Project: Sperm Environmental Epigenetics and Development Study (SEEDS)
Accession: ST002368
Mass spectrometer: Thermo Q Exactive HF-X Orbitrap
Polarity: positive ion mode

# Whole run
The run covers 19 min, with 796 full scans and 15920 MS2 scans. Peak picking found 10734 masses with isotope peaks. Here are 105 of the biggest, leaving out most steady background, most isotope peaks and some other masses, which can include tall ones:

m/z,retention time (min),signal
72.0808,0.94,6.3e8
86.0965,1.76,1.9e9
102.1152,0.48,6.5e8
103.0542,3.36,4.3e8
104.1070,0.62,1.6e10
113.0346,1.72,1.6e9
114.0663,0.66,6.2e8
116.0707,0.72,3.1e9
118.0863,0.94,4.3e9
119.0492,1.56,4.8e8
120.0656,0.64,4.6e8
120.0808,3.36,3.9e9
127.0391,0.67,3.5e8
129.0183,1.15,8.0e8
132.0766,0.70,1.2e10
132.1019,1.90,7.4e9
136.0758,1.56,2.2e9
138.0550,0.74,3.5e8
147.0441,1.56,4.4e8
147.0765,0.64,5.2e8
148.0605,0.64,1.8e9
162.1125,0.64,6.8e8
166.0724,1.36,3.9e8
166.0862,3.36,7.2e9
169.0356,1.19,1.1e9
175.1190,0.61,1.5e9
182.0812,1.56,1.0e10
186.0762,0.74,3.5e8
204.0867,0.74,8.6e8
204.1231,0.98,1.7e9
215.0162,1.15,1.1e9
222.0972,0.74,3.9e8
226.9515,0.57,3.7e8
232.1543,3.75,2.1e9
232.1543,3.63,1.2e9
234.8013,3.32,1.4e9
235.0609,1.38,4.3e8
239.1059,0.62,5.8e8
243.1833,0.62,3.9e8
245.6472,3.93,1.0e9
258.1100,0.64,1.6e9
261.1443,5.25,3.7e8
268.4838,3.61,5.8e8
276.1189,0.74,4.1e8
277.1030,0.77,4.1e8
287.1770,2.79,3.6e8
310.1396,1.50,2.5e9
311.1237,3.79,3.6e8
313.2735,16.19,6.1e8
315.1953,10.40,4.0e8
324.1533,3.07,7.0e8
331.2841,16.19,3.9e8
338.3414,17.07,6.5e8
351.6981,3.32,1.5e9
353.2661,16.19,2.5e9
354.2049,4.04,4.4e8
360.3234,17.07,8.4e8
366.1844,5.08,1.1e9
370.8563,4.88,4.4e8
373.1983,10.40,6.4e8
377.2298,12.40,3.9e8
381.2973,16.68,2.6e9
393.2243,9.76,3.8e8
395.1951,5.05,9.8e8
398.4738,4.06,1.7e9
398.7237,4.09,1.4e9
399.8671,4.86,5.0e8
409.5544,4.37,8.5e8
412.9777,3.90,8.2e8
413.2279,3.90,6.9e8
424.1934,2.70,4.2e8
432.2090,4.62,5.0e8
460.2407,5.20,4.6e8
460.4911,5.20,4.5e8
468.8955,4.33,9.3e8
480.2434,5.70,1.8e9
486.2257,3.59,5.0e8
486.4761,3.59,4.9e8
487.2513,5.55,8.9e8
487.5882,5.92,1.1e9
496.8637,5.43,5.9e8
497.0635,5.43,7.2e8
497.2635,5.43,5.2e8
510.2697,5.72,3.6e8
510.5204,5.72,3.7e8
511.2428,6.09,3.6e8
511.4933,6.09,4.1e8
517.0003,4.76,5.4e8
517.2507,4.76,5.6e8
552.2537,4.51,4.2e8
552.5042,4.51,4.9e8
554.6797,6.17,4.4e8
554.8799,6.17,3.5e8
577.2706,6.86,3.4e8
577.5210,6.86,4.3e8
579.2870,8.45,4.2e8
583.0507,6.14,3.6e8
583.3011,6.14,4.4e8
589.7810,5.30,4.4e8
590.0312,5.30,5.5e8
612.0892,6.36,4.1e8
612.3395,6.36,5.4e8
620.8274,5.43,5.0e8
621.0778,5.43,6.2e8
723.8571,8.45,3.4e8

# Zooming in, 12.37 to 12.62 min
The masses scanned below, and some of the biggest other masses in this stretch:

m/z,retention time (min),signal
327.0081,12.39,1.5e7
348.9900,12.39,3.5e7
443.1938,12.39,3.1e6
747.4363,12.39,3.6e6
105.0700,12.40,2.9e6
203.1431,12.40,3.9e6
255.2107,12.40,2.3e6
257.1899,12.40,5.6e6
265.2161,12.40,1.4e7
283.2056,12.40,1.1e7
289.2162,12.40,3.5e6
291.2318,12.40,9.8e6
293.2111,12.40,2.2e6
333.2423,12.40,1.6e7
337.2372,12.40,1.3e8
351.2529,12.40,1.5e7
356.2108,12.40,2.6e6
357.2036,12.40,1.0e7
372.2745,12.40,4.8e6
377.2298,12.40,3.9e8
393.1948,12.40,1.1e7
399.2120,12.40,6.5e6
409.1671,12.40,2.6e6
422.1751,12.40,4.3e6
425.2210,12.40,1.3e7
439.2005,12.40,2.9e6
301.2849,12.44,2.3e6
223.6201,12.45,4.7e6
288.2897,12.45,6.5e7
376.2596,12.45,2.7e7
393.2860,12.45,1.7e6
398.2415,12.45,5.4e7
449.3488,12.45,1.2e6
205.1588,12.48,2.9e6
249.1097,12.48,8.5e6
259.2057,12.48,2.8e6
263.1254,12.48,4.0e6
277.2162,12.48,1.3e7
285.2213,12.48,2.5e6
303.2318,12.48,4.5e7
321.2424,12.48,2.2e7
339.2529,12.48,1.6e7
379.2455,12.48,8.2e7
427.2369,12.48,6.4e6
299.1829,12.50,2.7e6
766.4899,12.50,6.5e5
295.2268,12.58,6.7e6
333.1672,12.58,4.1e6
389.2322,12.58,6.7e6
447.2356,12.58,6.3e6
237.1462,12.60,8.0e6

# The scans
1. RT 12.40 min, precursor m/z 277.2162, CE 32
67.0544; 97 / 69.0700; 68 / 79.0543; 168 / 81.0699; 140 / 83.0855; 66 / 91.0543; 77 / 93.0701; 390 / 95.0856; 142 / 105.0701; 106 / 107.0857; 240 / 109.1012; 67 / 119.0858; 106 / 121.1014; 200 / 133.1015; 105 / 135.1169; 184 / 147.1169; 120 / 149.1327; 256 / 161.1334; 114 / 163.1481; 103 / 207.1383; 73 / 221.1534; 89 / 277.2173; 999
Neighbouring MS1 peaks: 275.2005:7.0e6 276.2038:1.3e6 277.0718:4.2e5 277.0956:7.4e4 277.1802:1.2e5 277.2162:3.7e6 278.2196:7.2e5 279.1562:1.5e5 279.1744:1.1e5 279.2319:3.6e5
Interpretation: The ion is C18H29O2+. Estimated probability 1.00.
Annotated peaks:
- 67.0544 = C5H7+
- 69.0700 = C5H9+
- 79.0543 = C6H7+
- 81.0699 = C6H9+
- 83.0855 = C6H11+
- 91.0543 = C7H7+
- 93.0701 = C7H9+
- 95.0856 = C7H11+
- 105.0701 = C8H9+
- 107.0857 = C8H11+
- 109.1012 = C8H13+
- 119.0858 = C9H11+
- 121.1014 = C9H13+
- 133.1015 = C10H13+
- 135.1169 = C10H15+
- 147.1169 = C11H15+
- 149.1327 = C11H17+
- 161.1334 = C12H17+
- 163.1481 = C12H19+
- 207.1383 = C13H19O2+ (C5H10 lost)
- 221.1534 = C14H21O2+ (C4H8 lost)
- 277.2173 = C18H29O2+ precursor

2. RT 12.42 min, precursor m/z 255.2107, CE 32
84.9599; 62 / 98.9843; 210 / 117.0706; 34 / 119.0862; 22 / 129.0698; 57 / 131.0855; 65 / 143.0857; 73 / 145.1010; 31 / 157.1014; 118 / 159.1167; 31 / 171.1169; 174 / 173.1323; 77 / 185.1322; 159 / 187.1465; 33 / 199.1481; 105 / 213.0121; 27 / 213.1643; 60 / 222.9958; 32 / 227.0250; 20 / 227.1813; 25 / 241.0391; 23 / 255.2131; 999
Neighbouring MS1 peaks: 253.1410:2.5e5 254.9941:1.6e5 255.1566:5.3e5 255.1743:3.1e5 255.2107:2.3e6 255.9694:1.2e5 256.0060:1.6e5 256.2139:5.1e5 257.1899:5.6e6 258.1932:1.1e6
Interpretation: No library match. No confident formula. Mass differences fit C3H6 to 213.1643, C4H8 to 199.1481. Small ions: 173.1323 C13H17+, 171.1169 C13H15+, 159.1167 C12H15+, 157.1014 C12H13+, 145.1010 C11H13+, 143.0857 C11H11+, 131.0855 C10H11+, 129.0698 C10H9+, 119.0862 C9H11+, 117.0706 C9H9+.

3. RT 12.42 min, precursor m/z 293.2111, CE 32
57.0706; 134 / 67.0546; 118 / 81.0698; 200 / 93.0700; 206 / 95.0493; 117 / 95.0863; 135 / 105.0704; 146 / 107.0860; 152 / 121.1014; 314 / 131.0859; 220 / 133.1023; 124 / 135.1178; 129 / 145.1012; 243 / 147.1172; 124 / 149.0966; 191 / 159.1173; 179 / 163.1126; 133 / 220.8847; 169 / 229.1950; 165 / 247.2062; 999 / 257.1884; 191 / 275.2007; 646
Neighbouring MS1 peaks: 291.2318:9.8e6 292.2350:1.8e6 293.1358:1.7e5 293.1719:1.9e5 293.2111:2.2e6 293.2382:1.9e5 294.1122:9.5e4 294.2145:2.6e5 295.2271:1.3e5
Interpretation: The ion is C18H29O3+. Estimated probability 1.00.
Annotated peaks:
- 57.0706 = C4H9+
- 67.0546 = C5H7+
- 81.0698 = C6H9+
- 93.0700 = C7H9+
- 95.0493 = C6H7O+
- 95.0863 = C7H11+
- 105.0704 = C8H9+
- 107.0860 = C8H11+
- 121.1014 = C9H13+
- 131.0859 = C10H11+
- 133.1023 = C10H13+
- 135.1178 = C10H15+
- 145.1012 = C11H13+
- 147.1172 = C11H15+
- 149.0966 = C10H13O+
- 159.1173 = C12H15+
- 163.1126 = C11H15O+
- 229.1950 = C17H25+ (CH2O2 + H2O lost)
- 247.2062 = C17H27O+ (CH2O2 lost)
- 275.2007 = C18H27O2+ (H2O lost)

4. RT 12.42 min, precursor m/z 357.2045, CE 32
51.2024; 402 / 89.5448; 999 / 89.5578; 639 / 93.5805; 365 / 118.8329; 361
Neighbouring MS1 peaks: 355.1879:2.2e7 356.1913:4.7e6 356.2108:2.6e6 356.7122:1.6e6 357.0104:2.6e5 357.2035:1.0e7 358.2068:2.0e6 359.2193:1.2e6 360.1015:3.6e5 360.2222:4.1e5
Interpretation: The ion is C20H30NaO4+. This scan alone may not settle the call. Some main peaks are unassigned, so the spectrum may be mixed.

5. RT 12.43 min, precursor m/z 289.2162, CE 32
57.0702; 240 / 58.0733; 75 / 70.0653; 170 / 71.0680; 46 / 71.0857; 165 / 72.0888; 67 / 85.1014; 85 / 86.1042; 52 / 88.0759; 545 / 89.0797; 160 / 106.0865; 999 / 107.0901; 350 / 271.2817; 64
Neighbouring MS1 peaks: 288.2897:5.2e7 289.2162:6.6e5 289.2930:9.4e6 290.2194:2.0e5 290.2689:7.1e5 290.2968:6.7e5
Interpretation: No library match. No confident formula. Small ions: 88.0759 C4H10NO+, 85.1014 C6H13+, 71.0857 C5H11+, 70.0653 C4H8N+, 57.0702 C4H9+. The spectrum may be mixed.

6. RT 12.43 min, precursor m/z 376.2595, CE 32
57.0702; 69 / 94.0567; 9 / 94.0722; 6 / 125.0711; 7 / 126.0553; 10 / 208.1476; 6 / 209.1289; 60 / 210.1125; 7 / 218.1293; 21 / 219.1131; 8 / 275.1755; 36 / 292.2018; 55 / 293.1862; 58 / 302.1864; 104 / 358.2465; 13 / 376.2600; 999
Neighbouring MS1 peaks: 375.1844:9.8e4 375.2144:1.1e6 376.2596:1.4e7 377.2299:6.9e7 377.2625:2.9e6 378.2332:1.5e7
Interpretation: The ion is C21H34N3O3+. Estimated probability 0.97. Likely class: Benzene and substituted derivatives.
Annotated peaks:
- 57.0702 = C4H9+
- 125.0711 = C6H9N2O+
- 126.0553 = C6H8NO2+
- 209.1289 = C11H17N2O2+
- 210.1125 = C11H16NO3+
- 218.1293 = C12H16N3O+
- 219.1131 = C12H15N2O2+
- 275.1755 = C16H23N2O2+
- 292.2018 = C16H26N3O2+ (C5H8O lost)
- 293.1862 = C16H25N2O3+ (C5H9N lost)
- 302.1864 = C17H24N3O2+ (C4H10O lost)
- 376.2600 = C21H34N3O3+ precursor

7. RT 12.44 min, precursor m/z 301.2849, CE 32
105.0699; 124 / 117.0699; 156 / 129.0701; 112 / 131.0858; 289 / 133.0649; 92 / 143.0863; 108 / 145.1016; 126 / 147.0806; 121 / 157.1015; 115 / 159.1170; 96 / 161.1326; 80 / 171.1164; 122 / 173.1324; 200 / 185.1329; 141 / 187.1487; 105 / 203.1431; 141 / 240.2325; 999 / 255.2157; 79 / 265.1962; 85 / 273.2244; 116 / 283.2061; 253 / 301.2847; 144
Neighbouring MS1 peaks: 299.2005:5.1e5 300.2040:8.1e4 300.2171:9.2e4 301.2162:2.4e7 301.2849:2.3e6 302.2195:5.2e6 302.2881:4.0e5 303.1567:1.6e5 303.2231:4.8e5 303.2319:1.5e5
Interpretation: Tentative composition C17H37N2O2+. Estimated probability 0.53. The spectrum may be mixed.
Possible structures for C17H36N2O2 [M+H]+ (probability):
- lauramidopropyl dimethylamine oxide, CCCCCCCCCCCC(=O)NCCC[N+](C)(C)[O-] (0.40)
- none of these (0.60)
Annotated peaks:
- 105.0699 = C8H9+
- 117.0699 = C9H9+
- 131.0858 = C10H11+
- 145.1016 = C11H13+
- 159.1170 = C12H15+
- 161.1326 = C12H17+
- 240.2325 = C15H30NO+ (C2H7NO lost)
- 301.2847 = C17H37N2O2+ precursor

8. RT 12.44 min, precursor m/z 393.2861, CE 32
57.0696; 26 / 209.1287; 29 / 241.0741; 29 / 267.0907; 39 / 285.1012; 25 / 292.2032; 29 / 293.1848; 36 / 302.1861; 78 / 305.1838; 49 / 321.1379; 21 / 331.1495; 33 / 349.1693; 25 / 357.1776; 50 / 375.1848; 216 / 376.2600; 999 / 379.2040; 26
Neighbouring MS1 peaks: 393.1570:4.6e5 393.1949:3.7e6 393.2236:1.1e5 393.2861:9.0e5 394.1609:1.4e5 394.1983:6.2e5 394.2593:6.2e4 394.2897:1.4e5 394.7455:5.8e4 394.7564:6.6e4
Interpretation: Elutes with scan 6, and the two masses fit one molecule, C21H33N3O3, as [M+H]+ there and [M+NH4]+ here. [M+NH4]+ of C21H33N3O3; best candidate, uncertain: CC(C)(C)C(=O)Nc1cc(NC(=O)C(C)(C)C)cc(NC(=O)C(C)(C)C)c1. This scan alone may not settle the call. Estimated probability 0.61. The spectrum may be mixed.
Possible structures for C21H33N3O3 [M+NH4]+ (probability):
- CC(C)(C)C(=O)Nc1cc(NC(=O)C(C)(C)C)cc(NC(=O)C(C)(C)C)c1 (0.61)
- N-[3,5-bis(2-methylbutanoylamino)phenyl]-2-methylbutanamide, CCC(C)C(=O)Nc1cc(NC(=O)C(C)CC)cc(NC(=O)C(C)CC)c1 (0.04)
- none of these (0.35)
Annotated peaks:
- 376.2600 = C21H34N3O3+ (NH3 lost)

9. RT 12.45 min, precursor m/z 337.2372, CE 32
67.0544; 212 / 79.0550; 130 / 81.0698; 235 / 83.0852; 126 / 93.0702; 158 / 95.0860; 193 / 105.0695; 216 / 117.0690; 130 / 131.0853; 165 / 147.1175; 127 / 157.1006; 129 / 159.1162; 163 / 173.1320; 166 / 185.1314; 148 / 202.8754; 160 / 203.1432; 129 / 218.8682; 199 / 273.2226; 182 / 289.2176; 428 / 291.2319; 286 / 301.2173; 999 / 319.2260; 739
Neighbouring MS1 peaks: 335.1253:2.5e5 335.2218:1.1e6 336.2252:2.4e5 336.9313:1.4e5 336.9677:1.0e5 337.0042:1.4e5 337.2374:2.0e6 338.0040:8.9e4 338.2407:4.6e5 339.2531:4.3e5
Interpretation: The ion is C20H33O4+. Estimated probability 1.00.
Annotated peaks:
- 67.0544 = C5H7+
- 79.0550 = C6H7+
- 81.0698 = C6H9+
- 83.0852 = C6H11+
- 93.0702 = C7H9+
- 95.0860 = C7H11+
- 105.0695 = C8H9+
- 117.0690 = C9H9+
- 131.0853 = C10H11+
- 147.1175 = C11H15+
- 157.1006 = C12H13+
- 159.1162 = C12H15+
- 173.1320 = C13H17+
- 203.1432 = C14H19O+
- 273.2226 = C19H29O+ (CH2O2 + H2O lost)
- 291.2319 = C19H31O2+ (CH2O2 lost)
- 301.2173 = C20H29O2+ (2 H2O lost)
- 319.2260 = C20H31O3+ (H2O lost)

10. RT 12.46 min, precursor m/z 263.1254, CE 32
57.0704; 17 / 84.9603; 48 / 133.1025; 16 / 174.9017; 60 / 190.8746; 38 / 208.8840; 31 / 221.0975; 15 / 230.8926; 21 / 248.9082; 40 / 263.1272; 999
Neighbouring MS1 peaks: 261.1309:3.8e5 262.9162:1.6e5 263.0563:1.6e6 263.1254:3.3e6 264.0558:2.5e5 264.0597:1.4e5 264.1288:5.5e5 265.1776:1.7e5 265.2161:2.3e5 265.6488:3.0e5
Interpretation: Likely inorganic or metal-containing ion. Estimated probability 0.80.

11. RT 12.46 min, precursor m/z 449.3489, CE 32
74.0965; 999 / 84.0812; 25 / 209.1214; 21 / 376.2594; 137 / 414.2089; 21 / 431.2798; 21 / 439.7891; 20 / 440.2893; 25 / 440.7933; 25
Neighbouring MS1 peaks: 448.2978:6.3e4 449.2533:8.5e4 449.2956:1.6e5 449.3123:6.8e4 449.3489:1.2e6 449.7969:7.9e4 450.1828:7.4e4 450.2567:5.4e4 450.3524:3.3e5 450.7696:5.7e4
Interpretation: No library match. Ranked ion formulas (unconfirmed): C25H45N4O3+, score 0.83. The first would be C25H44N4O3 as [M+H]+. If C25H45N4O3+: fragment formulas: 376.2594 C21H34N3O3+, 74.0965 C4H12N+.

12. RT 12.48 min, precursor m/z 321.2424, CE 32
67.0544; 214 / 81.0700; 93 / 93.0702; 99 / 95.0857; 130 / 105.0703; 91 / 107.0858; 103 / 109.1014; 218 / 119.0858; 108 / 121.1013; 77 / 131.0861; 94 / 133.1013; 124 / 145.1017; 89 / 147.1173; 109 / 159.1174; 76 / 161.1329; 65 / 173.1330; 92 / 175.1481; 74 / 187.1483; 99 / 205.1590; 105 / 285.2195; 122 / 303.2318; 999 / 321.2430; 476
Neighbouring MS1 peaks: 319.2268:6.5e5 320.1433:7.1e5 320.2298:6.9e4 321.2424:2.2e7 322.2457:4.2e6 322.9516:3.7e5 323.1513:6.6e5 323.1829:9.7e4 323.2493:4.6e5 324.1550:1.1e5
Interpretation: The ion is C20H33O3+. Estimated probability 1.00.
Annotated peaks:
- 67.0544 = C5H7+
- 81.0700 = C6H9+
- 93.0702 = C7H9+
- 95.0857 = C7H11+
- 105.0703 = C8H9+
- 107.0858 = C8H11+
- 109.1014 = C8H13+
- 119.0858 = C9H11+
- 121.1013 = C9H13+
- 131.0861 = C10H11+
- 133.1013 = C10H13+
- 145.1017 = C11H13+
- 147.1173 = C11H15+
- 159.1174 = C12H15+
- 161.1329 = C12H17+
- 173.1330 = C13H17+
- 175.1481 = C13H19+
- 187.1483 = C14H19+
- 205.1590 = C14H21O+
- 303.2318 = C20H31O2+ (H2O lost)
- 321.2430 = C20H33O3+ precursor

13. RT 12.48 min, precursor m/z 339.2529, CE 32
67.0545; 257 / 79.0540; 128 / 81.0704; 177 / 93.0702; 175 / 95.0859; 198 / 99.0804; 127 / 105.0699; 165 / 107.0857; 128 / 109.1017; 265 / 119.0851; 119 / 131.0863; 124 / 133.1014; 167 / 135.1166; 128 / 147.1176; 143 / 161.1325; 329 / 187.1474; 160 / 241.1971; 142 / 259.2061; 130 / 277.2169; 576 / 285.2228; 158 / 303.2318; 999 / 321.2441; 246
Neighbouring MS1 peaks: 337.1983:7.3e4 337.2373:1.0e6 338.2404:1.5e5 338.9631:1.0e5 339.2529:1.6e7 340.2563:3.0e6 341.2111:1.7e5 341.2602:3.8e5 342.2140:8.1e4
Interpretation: The ion is C20H35O4+. Estimated probability 1.00.
Annotated peaks:
- 67.0545 = C5H7+
- 79.0540 = C6H7+
- 81.0704 = C6H9+
- 93.0702 = C7H9+
- 95.0859 = C7H11+
- 99.0804 = C6H11O+
- 105.0699 = C8H9+
- 107.0857 = C8H11+
- 109.1017 = C8H13+
- 119.0851 = C9H11+
- 131.0863 = C10H11+
- 133.1014 = C10H13+
- 135.1166 = C10H15+
- 147.1176 = C11H15+
- 161.1325 = C12H17+
- 259.2061 = C18H27O+
- 277.2169 = C18H29O2+ (C2H6O2 lost)
- 303.2318 = C20H31O2+ (2 H2O lost)

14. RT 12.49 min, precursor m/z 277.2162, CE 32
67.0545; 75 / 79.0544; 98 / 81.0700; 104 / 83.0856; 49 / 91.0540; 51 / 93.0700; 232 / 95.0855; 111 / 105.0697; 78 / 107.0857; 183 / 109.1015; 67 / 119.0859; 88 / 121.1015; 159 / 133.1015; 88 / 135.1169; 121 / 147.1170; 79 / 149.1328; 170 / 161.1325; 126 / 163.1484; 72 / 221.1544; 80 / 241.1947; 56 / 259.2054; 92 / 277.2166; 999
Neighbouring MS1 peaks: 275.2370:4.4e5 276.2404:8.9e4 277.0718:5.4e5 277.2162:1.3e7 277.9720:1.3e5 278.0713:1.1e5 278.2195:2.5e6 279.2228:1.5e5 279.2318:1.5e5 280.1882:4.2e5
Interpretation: Appears at about the same time as scan 13, whose fragments include this mass, so it may be a piece formed before the scan. Without that clue: The ion is C18H29O2+. Estimated probability 1.00.
Annotated peaks:
- 67.0545 = C5H7+
- 79.0544 = C6H7+
- 81.0700 = C6H9+
- 83.0856 = C6H11+
- 91.0540 = C7H7+
- 93.0700 = C7H9+
- 95.0855 = C7H11+
- 105.0697 = C8H9+
- 107.0857 = C8H11+
- 109.1015 = C8H13+
- 119.0859 = C9H11+
- 121.1015 = C9H13+
- 133.1015 = C10H13+
- 135.1169 = C10H15+
- 147.1170 = C11H15+
- 149.1328 = C11H17+
- 161.1325 = C12H17+
- 163.1484 = C12H19+
- 221.1544 = C14H21O2+ (C4H8 lost)
- 241.1947 = C18H25+ (2 H2O lost)
- 259.2054 = C18H27O+ (H2O lost)
- 277.2166 = C18H29O2+ precursor

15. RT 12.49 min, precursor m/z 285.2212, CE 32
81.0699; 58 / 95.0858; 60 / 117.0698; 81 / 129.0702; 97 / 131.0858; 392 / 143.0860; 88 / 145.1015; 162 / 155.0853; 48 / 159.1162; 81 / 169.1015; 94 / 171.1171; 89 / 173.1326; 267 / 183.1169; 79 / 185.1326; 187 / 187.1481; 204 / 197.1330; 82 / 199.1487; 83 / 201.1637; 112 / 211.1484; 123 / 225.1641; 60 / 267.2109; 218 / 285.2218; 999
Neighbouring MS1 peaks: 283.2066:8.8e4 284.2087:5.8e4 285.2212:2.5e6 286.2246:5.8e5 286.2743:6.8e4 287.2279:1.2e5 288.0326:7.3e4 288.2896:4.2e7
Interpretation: Appears at about the same time as scan 12, and the two masses fit one molecule, C20H32O3, as [M+H]+ there and [M+H-2H2O]+ here. That would make the ion C20H29O+.
Annotated peaks:
- 81.0699 = C6H9+
- 95.0858 = C7H11+
- 117.0698 = C9H9+
- 129.0702 = C10H9+
- 131.0858 = C10H11+
- 143.0860 = C11H11+
- 145.1015 = C11H13+
- 155.0853 = C12H11+
- 159.1162 = C12H15+
- 169.1015 = C13H13+
- 171.1171 = C13H15+
- 173.1326 = C13H17+
- 183.1169 = C14H15+
- 185.1326 = C14H17+
- 187.1481 = C14H19+ (C6H10O lost)
- 197.1330 = C15H17+ (C5H12O lost)
- 199.1487 = C15H19+ (C5H10O lost)
- 201.1637 = C15H21+ (C5H8O lost)
- 211.1484 = C16H19+ (C4H10O lost)
- 225.1641 = C17H21+ (C3H8O lost)
- 267.2109 = C20H27+ (H2O lost)
- 285.2218 = C20H29O+ precursor

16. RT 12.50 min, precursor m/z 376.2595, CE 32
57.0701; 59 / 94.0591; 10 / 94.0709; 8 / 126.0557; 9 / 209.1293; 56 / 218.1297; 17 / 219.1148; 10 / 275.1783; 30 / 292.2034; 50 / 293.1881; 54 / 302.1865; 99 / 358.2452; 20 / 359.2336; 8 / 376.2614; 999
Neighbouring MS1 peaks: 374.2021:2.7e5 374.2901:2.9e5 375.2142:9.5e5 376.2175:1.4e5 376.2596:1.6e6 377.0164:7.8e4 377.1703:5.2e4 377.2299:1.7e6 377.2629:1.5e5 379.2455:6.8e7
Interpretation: Appears at about the same time as scan 8, and the two masses fit one molecule, C21H33N3O3, as [M+NH4]+ there and [M+H]+ here. So this ion is probably C21H34N3O3+.
Annotated peaks:
- 57.0701 = C4H9+
- 126.0557 = C6H8NO2+
- 209.1293 = C11H17N2O2+
- 218.1297 = C12H16N3O+
- 292.2034 = C18H28O3+•
- 293.1881 = C19H23N3+•
- 302.1865 = C17H24N3O2+ (C4H10O lost)
- 359.2336 = C21H31N2O3+ (NH3 lost)
- 376.2614 = C21H34N3O3+ precursor

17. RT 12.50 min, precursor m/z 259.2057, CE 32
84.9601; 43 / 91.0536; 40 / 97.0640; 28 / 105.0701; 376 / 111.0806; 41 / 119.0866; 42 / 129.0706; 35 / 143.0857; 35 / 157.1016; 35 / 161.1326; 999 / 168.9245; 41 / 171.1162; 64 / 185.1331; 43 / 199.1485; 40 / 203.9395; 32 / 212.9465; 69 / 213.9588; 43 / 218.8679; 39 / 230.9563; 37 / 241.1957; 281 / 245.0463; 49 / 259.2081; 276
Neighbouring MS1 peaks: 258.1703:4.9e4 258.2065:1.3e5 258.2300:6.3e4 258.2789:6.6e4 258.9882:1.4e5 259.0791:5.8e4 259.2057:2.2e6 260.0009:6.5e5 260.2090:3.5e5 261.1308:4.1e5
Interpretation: Comes out with scan 13, which has this ion among its fragments, so it may be a piece formed before the scan. From this scan alone: The ion is C18H27O+. Estimated probability 0.99.
Annotated peaks:
- 105.0701 = C8H9+
- 111.0806 = C7H11O+
- 119.0866 = C9H11+
- 161.1326 = C12H17+ (C6H10O lost)
- 171.1162 = C13H15+ (C5H12O lost)
- 185.1331 = C14H17+ (C4H10O lost)
- 199.1485 = C15H19+ (C3H8O lost)
- 241.1957 = C18H25+ (H2O lost)
- 259.2081 = C18H27O+ precursor

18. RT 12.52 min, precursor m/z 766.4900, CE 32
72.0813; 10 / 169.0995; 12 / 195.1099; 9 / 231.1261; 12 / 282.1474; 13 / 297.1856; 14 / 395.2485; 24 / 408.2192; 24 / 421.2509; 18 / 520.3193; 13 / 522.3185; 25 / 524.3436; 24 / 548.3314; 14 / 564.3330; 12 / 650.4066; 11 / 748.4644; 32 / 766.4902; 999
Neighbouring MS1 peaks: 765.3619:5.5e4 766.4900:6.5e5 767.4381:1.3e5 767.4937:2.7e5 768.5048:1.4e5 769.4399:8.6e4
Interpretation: Tentative composition C45H68NO9+. This ion alone may not settle the call.

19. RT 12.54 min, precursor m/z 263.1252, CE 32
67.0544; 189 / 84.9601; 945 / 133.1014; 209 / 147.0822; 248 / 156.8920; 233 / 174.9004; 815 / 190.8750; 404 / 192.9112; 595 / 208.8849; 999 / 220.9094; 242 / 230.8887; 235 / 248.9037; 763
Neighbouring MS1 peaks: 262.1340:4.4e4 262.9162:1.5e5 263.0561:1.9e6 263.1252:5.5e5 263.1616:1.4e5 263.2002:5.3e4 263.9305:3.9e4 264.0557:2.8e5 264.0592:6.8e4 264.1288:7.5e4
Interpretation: Likely inorganic or metal-containing ion. Estimated probability 0.80. The spectrum may be mixed.

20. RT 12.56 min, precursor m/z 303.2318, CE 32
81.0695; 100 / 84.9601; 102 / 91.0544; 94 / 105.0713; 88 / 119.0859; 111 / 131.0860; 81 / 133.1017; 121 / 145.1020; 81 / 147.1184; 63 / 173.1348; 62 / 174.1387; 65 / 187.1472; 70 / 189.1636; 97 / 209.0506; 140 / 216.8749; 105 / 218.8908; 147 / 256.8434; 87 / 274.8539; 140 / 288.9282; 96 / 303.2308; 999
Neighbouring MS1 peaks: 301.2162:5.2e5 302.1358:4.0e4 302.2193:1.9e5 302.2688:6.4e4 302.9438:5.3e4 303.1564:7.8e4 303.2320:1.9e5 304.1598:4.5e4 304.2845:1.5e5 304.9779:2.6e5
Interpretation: Elutes with scan 12, and together they fit one molecule, C20H32O3, as [M+H]+ there and [M+H-H2O]+ here. That would make the ion C20H31O2+.

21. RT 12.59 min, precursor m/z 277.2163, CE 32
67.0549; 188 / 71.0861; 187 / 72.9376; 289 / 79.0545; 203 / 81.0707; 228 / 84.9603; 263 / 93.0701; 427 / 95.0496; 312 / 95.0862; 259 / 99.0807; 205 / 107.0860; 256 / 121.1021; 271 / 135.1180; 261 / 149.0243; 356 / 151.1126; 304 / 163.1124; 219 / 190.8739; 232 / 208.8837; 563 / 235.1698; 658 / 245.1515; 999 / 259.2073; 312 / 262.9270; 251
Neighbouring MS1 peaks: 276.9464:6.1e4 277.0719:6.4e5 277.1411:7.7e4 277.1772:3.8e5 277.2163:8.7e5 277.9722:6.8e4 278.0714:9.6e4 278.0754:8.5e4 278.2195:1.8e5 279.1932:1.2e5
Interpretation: Appears at about the same time as scan 13, whose fragments include this mass, so it may be a piece formed before the scan. From this scan alone: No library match. No confident formula. Mass differences fit C3H6 to 235.1698. Small ions: 163.1124 C11H15O+, 107.0860 C8H11+, 99.0807 C6H11O+, 95.0862 C7H11+, 95.0496 C6H7O+, 93.0701 C7H9+, 79.0545 C6H7+, 71.0861 C5H11+. The spectrum may be mixed.

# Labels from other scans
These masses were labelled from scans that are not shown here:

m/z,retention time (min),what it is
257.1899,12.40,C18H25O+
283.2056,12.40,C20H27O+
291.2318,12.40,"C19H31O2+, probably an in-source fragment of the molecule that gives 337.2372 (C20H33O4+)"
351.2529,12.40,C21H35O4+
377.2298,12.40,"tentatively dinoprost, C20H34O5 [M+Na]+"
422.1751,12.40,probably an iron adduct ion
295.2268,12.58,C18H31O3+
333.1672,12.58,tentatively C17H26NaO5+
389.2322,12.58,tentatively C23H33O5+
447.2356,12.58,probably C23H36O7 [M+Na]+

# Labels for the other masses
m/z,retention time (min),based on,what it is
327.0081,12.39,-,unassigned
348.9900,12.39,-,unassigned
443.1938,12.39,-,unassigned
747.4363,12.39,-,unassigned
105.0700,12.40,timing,probably an in-source fragment of the molecule that gives 337.2372 (C20H33O4+)
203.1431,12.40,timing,probably an in-source fragment of the molecule that gives 337.2372 (C20H33O4+)
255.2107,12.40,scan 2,unassigned
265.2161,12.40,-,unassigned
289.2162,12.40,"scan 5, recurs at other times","unassigned (perhaps background, or a peak's tail)"
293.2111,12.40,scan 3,C18H29O3+
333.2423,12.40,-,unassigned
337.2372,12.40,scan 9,C20H33O4+
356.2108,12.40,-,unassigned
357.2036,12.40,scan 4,probably C20H30NaO4+ (the spectrum may be mixed)
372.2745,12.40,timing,probably [M+NH4]+ of the molecule that gives 377.2298 (tentatively dinoprost)
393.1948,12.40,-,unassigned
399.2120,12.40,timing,probably [M+2Na-H]+ of the molecule that gives 377.2298 (tentatively dinoprost)
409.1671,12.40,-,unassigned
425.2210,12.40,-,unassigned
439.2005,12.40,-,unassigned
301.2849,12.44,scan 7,tentatively C17H37N2O2+ (the spectrum may be mixed)
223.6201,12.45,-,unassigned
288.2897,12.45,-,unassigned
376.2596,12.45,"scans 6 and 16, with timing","probably [M+H]+ of the molecule that gives 393.2860 (C21H33N3O3), usually a lab contaminant"
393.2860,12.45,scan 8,"tentatively CC(C)(C)C(=O)Nc1cc(NC(=O)C(C)(C)C)cc(NC(=O)C(C)(C)C)c1, C21H33N3O3 [M+NH4]+ (the spectrum may be mixed), usually a lab contaminant"
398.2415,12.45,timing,"probably [M+Na]+ of the molecule that gives 393.2860 (C21H33N3O3), usually a lab contaminant"
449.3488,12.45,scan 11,unassigned
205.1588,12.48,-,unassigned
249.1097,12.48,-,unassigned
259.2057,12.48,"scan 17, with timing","C18H27O+, probably an in-source fragment of the molecule that gives 339.2529 (C20H34O4)"
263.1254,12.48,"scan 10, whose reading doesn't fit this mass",unassigned
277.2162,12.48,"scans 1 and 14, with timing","C18H29O2+, probably an in-source fragment of the molecule that gives 339.2529 (C20H34O4)"
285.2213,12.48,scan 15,C20H29O+
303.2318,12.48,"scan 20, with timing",probably [M+H-2H2O]+ of the molecule that gives 339.2529 (C20H34O4)
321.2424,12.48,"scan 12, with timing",probably [M+H-H2O]+ of the molecule that gives 339.2529 (C20H34O4)
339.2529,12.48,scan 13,"C20H35O4+, which with 321.2424, 303.2318, 259.2057 and 277.2162 fits [M+H]+ of C20H34O4"
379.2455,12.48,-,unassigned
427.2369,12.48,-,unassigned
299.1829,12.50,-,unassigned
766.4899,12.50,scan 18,tentatively C45H68NO9+
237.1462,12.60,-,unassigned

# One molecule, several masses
- At 12.40 min, 3 masses probably come from one molecule, tentatively dinoprost (C20H34O5): 377.2298 [M+Na]+, 372.2745 [M+NH4]+ and 399.2120 [M+2Na-H]+.
- At 12.45 min, 3 masses probably come from one molecule, tentatively CC(C)(C)C(=O)Nc1cc(NC(=O)C(C)(C)C)cc(NC(=O)C(C)(C)C)c1 (C21H33N3O3), usually a lab contaminant: 393.2860 [M+NH4]+, 376.2596 [M+H]+ and 398.2415 [M+Na]+.
- At 12.48 min, 5 masses probably come from one molecule, C20H34O4: 339.2529 [M+H]+, 321.2424 [M+H-H2O]+, 303.2318 [M+H-2H2O]+, 259.2057 fragment and 277.2162 fragment.